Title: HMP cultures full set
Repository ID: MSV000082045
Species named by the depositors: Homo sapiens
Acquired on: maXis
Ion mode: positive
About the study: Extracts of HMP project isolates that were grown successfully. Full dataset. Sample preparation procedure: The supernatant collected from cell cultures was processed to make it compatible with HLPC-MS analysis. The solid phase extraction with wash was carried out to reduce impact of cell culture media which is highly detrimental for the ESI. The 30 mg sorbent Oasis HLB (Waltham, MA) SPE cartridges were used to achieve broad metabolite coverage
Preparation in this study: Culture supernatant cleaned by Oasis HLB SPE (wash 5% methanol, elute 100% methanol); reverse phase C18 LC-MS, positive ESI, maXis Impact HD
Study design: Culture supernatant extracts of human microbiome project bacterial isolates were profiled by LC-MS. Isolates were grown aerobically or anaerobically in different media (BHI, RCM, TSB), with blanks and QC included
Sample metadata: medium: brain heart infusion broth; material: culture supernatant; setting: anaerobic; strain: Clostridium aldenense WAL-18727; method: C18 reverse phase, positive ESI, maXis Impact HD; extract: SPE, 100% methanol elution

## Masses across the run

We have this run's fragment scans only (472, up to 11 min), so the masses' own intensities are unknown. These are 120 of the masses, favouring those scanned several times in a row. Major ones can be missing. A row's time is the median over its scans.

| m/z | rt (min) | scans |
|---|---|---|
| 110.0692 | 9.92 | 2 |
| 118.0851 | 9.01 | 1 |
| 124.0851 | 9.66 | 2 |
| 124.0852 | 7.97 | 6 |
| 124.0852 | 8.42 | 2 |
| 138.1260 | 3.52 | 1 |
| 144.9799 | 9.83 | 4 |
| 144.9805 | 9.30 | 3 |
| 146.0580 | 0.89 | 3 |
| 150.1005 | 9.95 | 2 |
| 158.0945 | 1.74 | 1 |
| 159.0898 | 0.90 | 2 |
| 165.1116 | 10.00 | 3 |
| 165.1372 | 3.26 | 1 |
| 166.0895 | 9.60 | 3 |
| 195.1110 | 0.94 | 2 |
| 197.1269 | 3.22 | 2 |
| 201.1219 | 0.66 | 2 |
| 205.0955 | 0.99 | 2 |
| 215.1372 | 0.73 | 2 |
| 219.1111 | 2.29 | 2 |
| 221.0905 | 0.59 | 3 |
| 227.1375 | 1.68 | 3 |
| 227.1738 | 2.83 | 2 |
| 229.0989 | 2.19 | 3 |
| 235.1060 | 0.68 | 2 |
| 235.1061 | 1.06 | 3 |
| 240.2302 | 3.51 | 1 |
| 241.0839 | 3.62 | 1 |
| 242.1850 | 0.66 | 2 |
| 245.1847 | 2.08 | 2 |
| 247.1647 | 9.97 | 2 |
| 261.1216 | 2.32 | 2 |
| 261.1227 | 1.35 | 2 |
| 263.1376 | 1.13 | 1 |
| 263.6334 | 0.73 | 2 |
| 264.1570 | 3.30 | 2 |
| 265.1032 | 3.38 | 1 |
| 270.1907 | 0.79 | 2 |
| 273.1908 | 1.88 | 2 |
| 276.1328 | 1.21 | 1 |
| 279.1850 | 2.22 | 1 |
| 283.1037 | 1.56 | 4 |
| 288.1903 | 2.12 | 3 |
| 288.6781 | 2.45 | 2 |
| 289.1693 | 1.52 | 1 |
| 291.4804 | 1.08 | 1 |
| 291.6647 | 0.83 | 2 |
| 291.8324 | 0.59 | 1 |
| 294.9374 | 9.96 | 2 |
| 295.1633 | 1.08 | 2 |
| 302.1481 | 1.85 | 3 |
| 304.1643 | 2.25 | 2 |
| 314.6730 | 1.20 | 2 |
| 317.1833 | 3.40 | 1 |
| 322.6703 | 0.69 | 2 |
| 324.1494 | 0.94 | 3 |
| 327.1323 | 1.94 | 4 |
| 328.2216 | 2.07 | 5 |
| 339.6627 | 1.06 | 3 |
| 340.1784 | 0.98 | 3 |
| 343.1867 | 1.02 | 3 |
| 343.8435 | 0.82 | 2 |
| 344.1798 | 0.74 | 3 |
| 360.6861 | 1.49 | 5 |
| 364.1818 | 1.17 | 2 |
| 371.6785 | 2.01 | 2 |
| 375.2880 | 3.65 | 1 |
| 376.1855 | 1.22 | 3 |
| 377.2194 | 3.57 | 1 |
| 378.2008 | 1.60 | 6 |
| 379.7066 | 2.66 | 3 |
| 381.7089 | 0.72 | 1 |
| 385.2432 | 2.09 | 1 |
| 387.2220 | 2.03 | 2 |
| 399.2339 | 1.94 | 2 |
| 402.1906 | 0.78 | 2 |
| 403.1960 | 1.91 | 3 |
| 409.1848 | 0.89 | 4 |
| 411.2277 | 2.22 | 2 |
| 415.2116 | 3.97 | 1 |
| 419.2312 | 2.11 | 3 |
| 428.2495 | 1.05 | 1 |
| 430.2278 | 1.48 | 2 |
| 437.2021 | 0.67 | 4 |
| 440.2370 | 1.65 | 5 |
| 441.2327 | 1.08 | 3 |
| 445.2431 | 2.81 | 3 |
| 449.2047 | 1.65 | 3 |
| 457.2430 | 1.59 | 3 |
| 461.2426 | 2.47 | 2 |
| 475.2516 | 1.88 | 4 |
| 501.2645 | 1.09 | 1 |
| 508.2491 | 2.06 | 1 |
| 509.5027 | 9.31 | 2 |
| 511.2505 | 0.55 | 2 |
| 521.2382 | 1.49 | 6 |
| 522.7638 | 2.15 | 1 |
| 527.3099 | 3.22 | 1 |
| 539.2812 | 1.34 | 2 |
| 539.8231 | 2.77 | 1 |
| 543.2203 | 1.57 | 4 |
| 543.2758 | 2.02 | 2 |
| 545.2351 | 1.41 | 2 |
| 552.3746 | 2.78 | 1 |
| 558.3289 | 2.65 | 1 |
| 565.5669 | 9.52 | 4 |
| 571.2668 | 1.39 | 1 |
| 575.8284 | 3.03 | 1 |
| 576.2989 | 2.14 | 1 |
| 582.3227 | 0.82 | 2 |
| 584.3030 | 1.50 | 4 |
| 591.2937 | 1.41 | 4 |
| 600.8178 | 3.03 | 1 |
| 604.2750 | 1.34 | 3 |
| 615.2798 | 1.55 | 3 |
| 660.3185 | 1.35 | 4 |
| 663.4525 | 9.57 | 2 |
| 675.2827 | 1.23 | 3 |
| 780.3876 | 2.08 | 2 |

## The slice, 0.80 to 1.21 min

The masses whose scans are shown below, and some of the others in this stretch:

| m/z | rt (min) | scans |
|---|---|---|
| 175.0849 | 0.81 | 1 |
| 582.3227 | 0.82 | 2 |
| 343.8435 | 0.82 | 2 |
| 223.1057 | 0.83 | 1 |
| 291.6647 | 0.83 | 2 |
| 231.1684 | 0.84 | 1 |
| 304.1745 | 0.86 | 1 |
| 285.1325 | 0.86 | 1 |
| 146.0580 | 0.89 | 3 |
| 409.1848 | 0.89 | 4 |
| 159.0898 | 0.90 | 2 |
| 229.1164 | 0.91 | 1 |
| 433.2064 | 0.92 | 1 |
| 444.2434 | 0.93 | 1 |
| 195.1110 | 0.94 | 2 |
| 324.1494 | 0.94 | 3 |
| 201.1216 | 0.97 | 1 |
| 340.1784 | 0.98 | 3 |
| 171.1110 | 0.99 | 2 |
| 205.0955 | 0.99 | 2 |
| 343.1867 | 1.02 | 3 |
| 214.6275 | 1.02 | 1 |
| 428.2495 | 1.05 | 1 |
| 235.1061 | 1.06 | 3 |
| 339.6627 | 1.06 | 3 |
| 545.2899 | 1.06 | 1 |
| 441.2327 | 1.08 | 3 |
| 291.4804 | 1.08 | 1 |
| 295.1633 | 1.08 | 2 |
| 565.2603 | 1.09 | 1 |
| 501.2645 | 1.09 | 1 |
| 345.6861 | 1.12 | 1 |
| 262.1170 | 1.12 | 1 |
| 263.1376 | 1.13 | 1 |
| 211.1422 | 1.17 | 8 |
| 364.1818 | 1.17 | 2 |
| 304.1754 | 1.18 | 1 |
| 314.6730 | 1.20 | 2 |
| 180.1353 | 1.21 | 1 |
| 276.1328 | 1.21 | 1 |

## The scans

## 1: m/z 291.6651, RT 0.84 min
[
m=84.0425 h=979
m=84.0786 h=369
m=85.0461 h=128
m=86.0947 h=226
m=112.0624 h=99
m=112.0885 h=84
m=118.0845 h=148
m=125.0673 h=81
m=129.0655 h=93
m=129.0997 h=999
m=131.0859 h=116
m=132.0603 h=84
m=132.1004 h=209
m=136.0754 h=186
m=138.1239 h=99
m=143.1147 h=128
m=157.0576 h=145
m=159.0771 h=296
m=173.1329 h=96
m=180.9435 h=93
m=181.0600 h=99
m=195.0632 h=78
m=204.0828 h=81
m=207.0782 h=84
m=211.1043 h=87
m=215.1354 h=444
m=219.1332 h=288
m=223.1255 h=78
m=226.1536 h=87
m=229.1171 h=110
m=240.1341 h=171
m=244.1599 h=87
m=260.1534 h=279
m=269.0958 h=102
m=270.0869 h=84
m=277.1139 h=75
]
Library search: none. No formula scored well.

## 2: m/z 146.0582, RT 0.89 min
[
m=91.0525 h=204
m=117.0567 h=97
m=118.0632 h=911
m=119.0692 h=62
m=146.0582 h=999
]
Best ion formula, uncertain: C7H9NNaO+. A better scan would help confirm this.
Possible structures for C7H9NO [M+Na]+ (probability):
4-(Methylamino)phenol, CNc1ccc(O)cc1 (10%)
not listed (90%)
Fragment ions:
118.0632: C6H9NNa+ loss of CO
146.0582: C7H9NNaO+ precursor

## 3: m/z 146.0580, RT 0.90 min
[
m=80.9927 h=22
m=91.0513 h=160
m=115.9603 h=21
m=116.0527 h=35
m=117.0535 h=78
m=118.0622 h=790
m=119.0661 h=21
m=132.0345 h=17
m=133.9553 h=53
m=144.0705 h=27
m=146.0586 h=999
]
Best ion formula, uncertain: C7H9NNaO+. A better scan would help confirm this.
Possible structures for C7H9NO [M+Na]+ (probability):
4-(Methylamino)phenol, CNc1ccc(O)cc1 (10%)
not listed (90%)
Fragment ions:
118.0622: C6H9NNa+ loss of CO
146.0586: C7H9NNaO+ precursor

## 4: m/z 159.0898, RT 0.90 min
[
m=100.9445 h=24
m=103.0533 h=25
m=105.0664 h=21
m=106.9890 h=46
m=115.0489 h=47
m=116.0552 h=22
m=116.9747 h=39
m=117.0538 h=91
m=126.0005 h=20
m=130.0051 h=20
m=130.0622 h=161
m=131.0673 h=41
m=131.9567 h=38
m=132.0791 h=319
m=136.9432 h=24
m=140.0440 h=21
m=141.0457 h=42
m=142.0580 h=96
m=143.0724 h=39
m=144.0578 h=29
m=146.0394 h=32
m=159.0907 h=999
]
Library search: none. No formula scored well. Precursor loses HCN to 132.0791. Small ions: 117.0538 C5H9O3+.

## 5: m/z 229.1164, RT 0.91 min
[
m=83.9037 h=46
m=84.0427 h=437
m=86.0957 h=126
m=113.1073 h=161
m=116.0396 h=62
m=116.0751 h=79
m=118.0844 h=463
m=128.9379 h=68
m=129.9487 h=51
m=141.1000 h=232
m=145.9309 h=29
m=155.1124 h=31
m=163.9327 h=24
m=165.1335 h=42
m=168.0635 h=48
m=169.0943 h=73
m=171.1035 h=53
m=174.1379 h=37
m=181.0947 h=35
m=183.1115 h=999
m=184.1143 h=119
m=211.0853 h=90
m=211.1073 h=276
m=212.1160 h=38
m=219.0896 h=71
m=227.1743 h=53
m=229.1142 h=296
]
C10H17N2O4+; most likely C10H16N2O4 as [M+H]+. No structure assigned. A better scan would help confirm this.
Fragment ions:
86.0957: C5H12N+
113.1073: C6H13N2+
183.1115: C9H15N2O2+ loss of CH2O2
211.1073: C10H15N2O3+ loss of H2O

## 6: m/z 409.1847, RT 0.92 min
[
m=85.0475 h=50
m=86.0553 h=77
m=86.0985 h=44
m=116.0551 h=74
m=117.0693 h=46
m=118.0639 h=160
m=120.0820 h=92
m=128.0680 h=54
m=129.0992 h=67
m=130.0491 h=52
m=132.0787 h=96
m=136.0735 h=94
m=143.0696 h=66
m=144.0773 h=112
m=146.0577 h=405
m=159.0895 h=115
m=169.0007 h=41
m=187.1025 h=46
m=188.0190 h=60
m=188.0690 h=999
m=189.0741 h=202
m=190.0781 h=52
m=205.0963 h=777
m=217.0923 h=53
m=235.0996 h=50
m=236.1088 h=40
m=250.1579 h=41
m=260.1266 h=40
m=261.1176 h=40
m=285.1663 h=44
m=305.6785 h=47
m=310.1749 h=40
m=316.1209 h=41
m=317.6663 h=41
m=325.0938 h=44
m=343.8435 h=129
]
Best ion formula, uncertain: C22H25N4O4+. A better scan would help confirm this.
Fragment ions:
117.0693: C9H9+
118.0639: C8H8N+
130.0491: C5H8NO3+
143.0696: C7H11O3+
205.0963: C11H13N2O2+
217.0923: C7H13N4O4+
250.1579: C18H20N+
260.1266: C15H18NO3+
325.0938: C16H13N4O4+ loss of C6H12

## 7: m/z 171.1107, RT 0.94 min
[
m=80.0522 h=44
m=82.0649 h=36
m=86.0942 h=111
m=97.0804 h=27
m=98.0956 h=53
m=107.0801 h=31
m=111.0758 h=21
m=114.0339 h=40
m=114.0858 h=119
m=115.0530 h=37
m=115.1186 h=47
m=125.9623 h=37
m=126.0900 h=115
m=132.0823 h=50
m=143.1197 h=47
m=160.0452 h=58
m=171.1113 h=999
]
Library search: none. No formula scored well. Precursor loses CH3NO to 126.0900. Small ions: 107.0801 C3H11N2O2+, 98.0956 C6H12N+, 82.0649 C5H8N+.

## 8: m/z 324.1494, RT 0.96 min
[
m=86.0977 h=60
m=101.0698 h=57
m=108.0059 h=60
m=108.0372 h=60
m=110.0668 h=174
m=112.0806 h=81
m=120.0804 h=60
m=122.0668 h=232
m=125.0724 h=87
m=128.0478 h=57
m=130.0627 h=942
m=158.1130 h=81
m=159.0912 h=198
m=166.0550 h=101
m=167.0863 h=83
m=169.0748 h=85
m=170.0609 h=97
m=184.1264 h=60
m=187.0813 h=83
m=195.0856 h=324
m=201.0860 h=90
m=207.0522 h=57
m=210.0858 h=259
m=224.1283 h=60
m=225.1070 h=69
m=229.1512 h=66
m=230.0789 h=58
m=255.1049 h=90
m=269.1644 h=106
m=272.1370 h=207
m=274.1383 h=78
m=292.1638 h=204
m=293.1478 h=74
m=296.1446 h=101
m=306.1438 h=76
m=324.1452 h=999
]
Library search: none. No formula scored well. Small ions: 101.0698 C4H9N2O+.

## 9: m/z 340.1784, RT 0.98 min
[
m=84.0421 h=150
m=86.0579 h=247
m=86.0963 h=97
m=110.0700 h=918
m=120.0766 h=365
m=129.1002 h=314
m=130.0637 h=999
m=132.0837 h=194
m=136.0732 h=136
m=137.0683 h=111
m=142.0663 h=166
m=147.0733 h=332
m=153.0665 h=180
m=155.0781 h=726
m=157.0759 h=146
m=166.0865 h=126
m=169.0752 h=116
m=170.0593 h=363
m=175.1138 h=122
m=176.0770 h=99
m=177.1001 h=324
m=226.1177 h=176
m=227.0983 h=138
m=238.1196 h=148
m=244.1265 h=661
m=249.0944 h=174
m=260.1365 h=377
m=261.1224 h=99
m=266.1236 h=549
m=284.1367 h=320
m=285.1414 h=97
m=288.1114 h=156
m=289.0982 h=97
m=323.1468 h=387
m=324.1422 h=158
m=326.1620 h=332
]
[M+H]+ of C18H21N5O2; probably Alogliptin, Cn1c(=O)cc(N2CCCC(N)C2)n(Cc2ccccc2C#N)c1=O or a near isomer. A better scan would help confirm this.
Possible structures for C18H21N5O2 [M+H]+ (probability):
Alogliptin, Cn1c(=O)cc(N2CCCC(N)C2)n(Cc2ccccc2C#N)c1=O (40%)
not listed (60%)
Fragment ions:
86.0963: C5H12N+
110.0700: C5H8N3+
130.0637: C9H8N+
136.0732: C6H8N4+•
137.0683: C5H7N5+•
153.0665: C7H9N2O2+
157.0759: C10H9N2+
166.0865: C9H12NO2+
169.0752: C11H9N2+
170.0593: C11H8NO+
177.1001: C8H11N5+•
238.1196: C14H14N4+•
284.1367: C16H18N3O2+ loss of C2H4N2
323.1468: C18H19N4O2+ loss of NH3
324.1422: C17H18N5O2+ loss of CH4
326.1620: C17H20N5O2+ loss of CH2

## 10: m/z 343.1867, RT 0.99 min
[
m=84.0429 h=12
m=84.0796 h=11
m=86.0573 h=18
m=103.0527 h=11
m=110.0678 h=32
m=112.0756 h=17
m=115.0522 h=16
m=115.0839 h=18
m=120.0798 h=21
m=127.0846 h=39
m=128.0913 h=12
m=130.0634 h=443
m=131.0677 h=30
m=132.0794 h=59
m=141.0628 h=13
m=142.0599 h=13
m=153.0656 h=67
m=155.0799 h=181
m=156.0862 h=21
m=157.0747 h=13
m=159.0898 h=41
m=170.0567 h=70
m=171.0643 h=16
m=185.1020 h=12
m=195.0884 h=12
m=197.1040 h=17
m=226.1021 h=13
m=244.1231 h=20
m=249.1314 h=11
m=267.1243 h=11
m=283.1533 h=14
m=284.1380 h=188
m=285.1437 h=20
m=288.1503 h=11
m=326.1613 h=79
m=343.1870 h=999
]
The ion is C17H23N6O2+. Likely class: Indoles and derivatives.
Fragment ions:
132.0794: C9H10N+
153.0656: C7H9N2O2+
284.1380: C16H18N3O2+ loss of CH5N3
326.1613: C17H20N5O2+ loss of NH3
343.1870: C17H23N6O2+ precursor

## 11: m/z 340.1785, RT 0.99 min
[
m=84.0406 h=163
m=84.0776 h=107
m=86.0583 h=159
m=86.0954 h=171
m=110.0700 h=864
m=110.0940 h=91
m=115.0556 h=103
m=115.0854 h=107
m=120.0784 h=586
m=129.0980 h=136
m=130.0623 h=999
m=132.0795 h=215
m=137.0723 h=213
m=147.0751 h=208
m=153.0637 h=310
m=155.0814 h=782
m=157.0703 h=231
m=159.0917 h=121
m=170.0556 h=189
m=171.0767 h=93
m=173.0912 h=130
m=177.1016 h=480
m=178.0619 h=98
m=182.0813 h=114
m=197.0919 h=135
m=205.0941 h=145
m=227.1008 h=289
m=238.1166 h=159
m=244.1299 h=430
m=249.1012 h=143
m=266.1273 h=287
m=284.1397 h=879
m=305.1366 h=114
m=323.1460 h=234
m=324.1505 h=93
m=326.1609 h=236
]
Best ion formula, uncertain: C18H22N5O2+. A better scan would help confirm this.
Fragment ions:
86.0954: C5H12N+
110.0700: C5H8N3+
115.0854: C5H11N2O+
132.0795: C9H10N+
153.0637: C5H7N5O+•
155.0814: C7H11N2O2+
157.0703: C5H9N4O2+
159.0917: C10H11N2+
177.1016: C10H13N2O+
178.0619: C8H8N3O2+
205.0941: C9H11N5O+•
244.1299: C13H16N4O+•
249.1012: C16H13N2O+ loss of C2H9N3O
266.1273: C16H16N3O+ loss of C2H6N2O
284.1397: C16H18N3O2+ loss of C2H4N2
305.1366: C18H17N4O+ loss of H2O + NH3
326.1609: C17H20N5O2+ loss of CH2

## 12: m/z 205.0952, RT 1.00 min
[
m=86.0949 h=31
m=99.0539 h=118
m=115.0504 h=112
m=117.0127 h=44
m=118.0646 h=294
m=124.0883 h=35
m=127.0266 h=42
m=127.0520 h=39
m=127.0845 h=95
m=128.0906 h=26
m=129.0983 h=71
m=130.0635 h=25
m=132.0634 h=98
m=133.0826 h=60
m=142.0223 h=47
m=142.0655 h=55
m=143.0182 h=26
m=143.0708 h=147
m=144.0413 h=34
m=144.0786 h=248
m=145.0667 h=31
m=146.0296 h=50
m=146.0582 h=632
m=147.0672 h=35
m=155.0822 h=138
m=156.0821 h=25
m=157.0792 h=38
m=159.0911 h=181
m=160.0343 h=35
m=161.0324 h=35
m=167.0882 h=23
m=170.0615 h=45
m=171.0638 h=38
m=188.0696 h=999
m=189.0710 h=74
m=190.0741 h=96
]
The ion is C11H13N2O2+. A better scan would help confirm this.
Possible structures for C11H12N2O2 [M+H]+ (probability):
Tryptophan, NC(Cc1c[nH]c2ccccc12)C(=O)O (28%)
not listed (72%)
Fragment ions:
99.0539: C4H7N2O+
115.0504: C4H7N2O2+ loss of C7H6
118.0646: C8H8N+ loss of C3H5NO2
142.0655: C10H8N+ loss of CH5NO2
155.0822: C7H11N2O2+ loss of C4H2
159.0911: C10H11N2+ loss of CH2O2
188.0696: C11H10NO2+ loss of NH3

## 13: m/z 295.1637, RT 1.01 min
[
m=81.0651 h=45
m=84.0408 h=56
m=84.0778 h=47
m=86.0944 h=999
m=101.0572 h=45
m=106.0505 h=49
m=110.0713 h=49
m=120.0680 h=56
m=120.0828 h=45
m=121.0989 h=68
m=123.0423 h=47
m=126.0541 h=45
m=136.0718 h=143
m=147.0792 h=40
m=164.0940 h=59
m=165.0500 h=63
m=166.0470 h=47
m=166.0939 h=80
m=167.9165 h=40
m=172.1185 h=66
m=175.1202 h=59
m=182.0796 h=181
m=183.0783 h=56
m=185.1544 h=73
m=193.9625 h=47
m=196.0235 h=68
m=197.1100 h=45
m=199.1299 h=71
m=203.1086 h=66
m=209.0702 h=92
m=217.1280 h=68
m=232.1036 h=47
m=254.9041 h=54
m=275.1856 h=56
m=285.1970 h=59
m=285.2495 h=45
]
The ion is C15H23N2O4+. A better scan would help confirm this. Some main peaks are unassigned, so the spectrum may be mixed.

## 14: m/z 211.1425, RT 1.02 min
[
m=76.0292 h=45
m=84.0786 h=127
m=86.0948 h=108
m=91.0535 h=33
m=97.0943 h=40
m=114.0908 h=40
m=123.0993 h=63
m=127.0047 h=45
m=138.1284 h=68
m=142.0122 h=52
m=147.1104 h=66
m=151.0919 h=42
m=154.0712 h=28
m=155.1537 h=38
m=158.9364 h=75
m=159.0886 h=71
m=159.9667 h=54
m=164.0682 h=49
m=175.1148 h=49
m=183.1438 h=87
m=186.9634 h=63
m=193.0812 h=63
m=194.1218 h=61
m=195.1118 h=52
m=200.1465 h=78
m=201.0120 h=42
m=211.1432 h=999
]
The ion is C11H19N2O2+. A better scan would help confirm this.

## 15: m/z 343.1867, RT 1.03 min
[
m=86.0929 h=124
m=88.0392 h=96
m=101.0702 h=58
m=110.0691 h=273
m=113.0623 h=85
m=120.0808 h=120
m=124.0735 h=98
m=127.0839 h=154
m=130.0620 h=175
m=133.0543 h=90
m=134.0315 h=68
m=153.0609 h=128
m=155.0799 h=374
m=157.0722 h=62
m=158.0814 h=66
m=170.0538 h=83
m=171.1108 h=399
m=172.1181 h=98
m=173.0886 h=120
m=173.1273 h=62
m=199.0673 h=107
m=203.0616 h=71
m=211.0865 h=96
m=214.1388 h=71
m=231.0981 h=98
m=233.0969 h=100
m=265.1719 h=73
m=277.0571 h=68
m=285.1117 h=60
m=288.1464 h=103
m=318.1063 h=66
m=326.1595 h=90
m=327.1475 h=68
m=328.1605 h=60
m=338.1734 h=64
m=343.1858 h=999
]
The ion is C17H23N6O2+. A better scan would help confirm this.

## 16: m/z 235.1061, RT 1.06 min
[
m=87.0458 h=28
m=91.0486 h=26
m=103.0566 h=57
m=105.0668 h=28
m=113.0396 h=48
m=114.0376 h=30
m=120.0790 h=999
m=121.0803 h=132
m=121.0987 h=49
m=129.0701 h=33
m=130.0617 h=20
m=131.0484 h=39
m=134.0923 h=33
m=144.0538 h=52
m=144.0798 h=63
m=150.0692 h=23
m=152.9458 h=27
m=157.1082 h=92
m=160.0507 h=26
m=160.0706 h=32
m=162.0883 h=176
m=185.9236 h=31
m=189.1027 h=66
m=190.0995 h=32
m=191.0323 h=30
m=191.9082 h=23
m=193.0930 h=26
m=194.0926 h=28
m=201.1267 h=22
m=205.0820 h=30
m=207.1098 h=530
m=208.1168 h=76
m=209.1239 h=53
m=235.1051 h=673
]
The ion is C12H15N2O3+. A better scan would help confirm this.

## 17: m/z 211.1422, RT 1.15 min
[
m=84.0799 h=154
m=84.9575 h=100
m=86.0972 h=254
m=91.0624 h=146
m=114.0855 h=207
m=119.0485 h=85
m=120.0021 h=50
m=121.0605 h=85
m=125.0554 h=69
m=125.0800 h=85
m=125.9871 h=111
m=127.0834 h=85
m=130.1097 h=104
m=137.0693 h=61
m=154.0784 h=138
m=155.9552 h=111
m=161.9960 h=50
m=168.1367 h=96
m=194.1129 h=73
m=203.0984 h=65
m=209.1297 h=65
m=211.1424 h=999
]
The ion is C11H19N2O2+. A better scan would help confirm this.

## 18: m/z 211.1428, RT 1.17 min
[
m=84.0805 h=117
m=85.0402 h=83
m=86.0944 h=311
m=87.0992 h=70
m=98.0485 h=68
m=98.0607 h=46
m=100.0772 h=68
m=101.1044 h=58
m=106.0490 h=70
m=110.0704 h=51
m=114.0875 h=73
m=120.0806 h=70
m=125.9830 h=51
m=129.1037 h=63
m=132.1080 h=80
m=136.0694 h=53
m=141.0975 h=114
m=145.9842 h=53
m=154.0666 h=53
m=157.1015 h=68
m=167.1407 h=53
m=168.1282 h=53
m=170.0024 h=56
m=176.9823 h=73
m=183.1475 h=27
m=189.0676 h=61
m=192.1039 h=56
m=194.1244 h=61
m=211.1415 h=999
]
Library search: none. No formula scored well. Small ions: 98.0607 C5H8NO+, 85.0402 C3H5N2O+, 84.0805 C5H10N+.

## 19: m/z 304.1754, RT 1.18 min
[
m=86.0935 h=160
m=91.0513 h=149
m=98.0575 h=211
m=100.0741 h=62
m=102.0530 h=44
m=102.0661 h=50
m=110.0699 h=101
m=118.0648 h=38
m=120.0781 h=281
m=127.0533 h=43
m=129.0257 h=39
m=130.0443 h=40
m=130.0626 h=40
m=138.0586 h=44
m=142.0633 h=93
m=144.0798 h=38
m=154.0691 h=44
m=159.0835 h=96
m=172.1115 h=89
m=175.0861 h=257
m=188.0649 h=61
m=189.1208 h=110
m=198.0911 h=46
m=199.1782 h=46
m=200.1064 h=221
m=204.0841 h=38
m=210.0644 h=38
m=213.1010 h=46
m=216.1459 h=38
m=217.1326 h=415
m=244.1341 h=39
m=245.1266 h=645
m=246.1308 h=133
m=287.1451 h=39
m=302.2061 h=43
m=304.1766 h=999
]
[M+H]+ of C15H21N5O2; probably N=C(N)NCCCC1NC(=O)C(Cc2ccccc2)NC1=O or a near isomer. Likely class: Carboxylic acids and derivatives.
Fragment ions:
102.0661: C3H8N3O+
110.0699: C5H8N3+
118.0648: C8H8N+
127.0533: C10H7+
144.0798: C10H10N+
172.1115: C12H14N+
175.0861: C10H11N2O+
198.0911: C13H12NO+
200.1064: C13H14NO+
213.1010: C13H13N2O+ loss of C2H9N3O
216.1459: C8H18N5O2+ loss of C7H4
217.1326: C13H17N2O+ loss of C2H5N3O
245.1266: C14H17N2O2+ loss of CH5N3
304.1766: C15H22N5O2+ precursor

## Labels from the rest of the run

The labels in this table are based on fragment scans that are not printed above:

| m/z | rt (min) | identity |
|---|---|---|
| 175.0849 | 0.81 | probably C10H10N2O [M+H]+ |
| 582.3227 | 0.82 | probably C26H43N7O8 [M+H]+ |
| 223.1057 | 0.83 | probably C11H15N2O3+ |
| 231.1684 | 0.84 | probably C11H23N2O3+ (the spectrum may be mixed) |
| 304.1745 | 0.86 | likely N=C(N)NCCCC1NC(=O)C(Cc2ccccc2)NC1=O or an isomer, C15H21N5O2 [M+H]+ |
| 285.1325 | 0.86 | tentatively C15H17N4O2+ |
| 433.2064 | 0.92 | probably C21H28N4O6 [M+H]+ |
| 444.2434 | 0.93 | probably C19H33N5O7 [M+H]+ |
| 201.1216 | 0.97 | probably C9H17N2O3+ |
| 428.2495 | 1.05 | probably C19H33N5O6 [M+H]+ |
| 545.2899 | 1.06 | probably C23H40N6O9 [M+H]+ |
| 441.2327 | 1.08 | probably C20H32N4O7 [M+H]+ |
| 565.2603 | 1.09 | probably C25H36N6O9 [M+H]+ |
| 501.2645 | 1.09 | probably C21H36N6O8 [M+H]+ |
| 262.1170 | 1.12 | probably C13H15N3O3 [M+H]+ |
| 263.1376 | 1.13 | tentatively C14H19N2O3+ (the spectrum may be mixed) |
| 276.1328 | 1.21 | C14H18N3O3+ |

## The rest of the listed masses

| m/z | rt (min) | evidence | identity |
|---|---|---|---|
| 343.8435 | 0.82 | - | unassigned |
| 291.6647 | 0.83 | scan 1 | unassigned |
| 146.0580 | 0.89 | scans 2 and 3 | tentatively C7H9NNaO+ |
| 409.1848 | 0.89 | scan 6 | tentatively C22H25N4O4+ |
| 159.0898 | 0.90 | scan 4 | unassigned |
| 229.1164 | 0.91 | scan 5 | probably C10H16N2O4 [M+H]+ |
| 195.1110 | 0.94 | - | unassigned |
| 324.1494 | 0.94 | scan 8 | unassigned |
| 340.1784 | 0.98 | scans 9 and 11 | likely Alogliptin or an isomer, C18H21N5O2 [M+H]+ |
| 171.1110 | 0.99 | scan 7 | unassigned |
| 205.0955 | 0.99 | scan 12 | probably C11H13N2O2+ |
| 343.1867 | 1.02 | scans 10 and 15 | C17H23N6O2+ |
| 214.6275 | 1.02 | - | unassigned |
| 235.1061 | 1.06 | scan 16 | probably C12H15N2O3+ |
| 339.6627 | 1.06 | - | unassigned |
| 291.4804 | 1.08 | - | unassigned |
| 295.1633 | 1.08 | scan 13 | probably C15H23N2O4+ (the spectrum may be mixed) |
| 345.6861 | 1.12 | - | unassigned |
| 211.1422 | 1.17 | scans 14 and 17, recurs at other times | probably C11H19N2O2+ (perhaps background, or a peak's tail) |
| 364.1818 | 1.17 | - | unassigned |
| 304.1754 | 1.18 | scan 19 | likely N=C(N)NCCCC1NC(=O)C(Cc2ccccc2)NC1=O or an isomer, C15H21N5O2 [M+H]+ |
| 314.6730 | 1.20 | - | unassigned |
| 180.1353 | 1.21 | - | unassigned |